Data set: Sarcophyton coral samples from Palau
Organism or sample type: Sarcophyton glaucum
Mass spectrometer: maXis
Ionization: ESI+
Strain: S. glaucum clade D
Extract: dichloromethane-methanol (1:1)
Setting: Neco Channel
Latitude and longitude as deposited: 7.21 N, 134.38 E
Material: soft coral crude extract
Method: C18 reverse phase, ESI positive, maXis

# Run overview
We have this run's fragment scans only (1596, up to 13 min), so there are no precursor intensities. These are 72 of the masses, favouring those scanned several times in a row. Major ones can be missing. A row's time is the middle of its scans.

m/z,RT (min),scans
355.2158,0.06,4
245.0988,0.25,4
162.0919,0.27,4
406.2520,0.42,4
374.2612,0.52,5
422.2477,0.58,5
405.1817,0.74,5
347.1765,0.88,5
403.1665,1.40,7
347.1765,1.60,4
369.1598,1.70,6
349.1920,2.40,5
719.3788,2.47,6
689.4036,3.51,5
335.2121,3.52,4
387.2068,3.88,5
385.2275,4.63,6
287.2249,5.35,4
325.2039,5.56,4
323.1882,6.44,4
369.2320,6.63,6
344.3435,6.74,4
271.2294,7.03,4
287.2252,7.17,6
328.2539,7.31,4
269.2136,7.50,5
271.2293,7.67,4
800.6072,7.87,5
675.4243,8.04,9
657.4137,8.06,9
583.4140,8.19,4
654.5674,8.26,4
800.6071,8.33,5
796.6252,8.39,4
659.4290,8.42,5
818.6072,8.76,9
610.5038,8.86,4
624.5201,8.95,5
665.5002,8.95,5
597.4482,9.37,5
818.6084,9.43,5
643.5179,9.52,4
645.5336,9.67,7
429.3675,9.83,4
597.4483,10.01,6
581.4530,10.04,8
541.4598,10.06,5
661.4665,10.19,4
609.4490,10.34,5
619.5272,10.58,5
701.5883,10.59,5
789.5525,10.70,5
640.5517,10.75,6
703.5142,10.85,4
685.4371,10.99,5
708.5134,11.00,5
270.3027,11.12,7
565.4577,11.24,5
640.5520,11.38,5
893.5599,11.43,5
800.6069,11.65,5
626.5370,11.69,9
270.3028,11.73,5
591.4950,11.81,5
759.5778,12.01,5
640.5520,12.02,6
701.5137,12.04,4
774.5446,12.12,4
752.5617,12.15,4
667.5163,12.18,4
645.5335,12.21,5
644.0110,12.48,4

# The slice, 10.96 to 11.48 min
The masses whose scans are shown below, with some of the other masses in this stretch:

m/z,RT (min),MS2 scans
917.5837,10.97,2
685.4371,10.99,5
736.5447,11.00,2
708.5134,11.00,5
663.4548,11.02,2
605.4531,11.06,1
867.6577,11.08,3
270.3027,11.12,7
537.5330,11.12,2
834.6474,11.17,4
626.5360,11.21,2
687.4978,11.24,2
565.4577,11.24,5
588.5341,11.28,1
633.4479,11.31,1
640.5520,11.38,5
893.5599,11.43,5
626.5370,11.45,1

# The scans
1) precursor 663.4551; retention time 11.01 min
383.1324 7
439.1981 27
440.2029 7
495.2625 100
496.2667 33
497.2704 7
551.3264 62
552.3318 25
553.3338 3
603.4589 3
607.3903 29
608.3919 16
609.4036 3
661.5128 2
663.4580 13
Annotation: Composition C42H64O4P+; not identified further. This scan alone may not settle the call.

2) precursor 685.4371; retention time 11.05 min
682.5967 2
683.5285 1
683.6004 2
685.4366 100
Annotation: Composition C42H63NaO4P+; not identified further. Another ion of the same compound would help confirm this.

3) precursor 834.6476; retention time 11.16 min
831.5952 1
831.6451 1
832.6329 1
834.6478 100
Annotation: Tentative composition C47H89NNaO9+. Another ion of the same compound would help confirm this.

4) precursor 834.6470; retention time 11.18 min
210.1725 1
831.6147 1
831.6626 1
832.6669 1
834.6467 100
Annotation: Tentative composition C47H89NNaO9+. Another ion of the same compound would help confirm this.

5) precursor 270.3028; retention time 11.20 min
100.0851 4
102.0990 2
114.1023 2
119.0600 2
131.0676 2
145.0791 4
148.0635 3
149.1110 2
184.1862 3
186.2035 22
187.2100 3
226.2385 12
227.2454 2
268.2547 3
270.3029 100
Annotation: No formula scored well. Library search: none.

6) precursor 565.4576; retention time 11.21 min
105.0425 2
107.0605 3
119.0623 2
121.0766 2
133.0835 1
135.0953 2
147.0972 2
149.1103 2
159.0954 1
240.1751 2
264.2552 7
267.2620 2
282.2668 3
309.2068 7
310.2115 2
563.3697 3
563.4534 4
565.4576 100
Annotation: By mass alone: 107.0605 C6H7N2+. No formula scored well. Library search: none.

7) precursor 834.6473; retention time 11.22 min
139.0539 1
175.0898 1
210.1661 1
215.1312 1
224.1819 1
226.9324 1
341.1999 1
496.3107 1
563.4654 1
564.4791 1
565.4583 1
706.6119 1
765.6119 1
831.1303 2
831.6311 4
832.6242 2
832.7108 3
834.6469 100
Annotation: Tentative composition C47H89NNaO9+. Another ion of the same compound would help confirm this.

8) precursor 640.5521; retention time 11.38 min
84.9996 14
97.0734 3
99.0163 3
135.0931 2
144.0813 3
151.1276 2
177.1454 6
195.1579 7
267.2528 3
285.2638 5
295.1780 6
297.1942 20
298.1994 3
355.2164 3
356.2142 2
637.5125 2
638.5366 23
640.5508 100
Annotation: By mass alone: 144.0813 C10H10N+. No formula scored well. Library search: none.

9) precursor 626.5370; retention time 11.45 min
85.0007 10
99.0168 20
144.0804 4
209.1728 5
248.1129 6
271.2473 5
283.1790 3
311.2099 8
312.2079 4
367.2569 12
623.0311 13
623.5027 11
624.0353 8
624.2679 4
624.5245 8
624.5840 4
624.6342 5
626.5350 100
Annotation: By mass alone: 144.0804 C10H10N+. No formula scored well. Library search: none.

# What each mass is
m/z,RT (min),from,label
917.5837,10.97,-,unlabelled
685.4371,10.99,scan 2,probably C42H63NaO4P+
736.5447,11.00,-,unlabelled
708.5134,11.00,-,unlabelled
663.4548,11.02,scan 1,probably C42H64O4P+
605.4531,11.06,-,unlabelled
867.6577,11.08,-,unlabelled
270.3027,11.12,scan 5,unlabelled
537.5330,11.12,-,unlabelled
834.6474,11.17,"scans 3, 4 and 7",tentatively C47H89NNaO9+
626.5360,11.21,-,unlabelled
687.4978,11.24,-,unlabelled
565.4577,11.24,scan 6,unlabelled
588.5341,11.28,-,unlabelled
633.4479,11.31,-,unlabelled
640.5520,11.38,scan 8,unlabelled
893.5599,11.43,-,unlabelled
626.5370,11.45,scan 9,unlabelled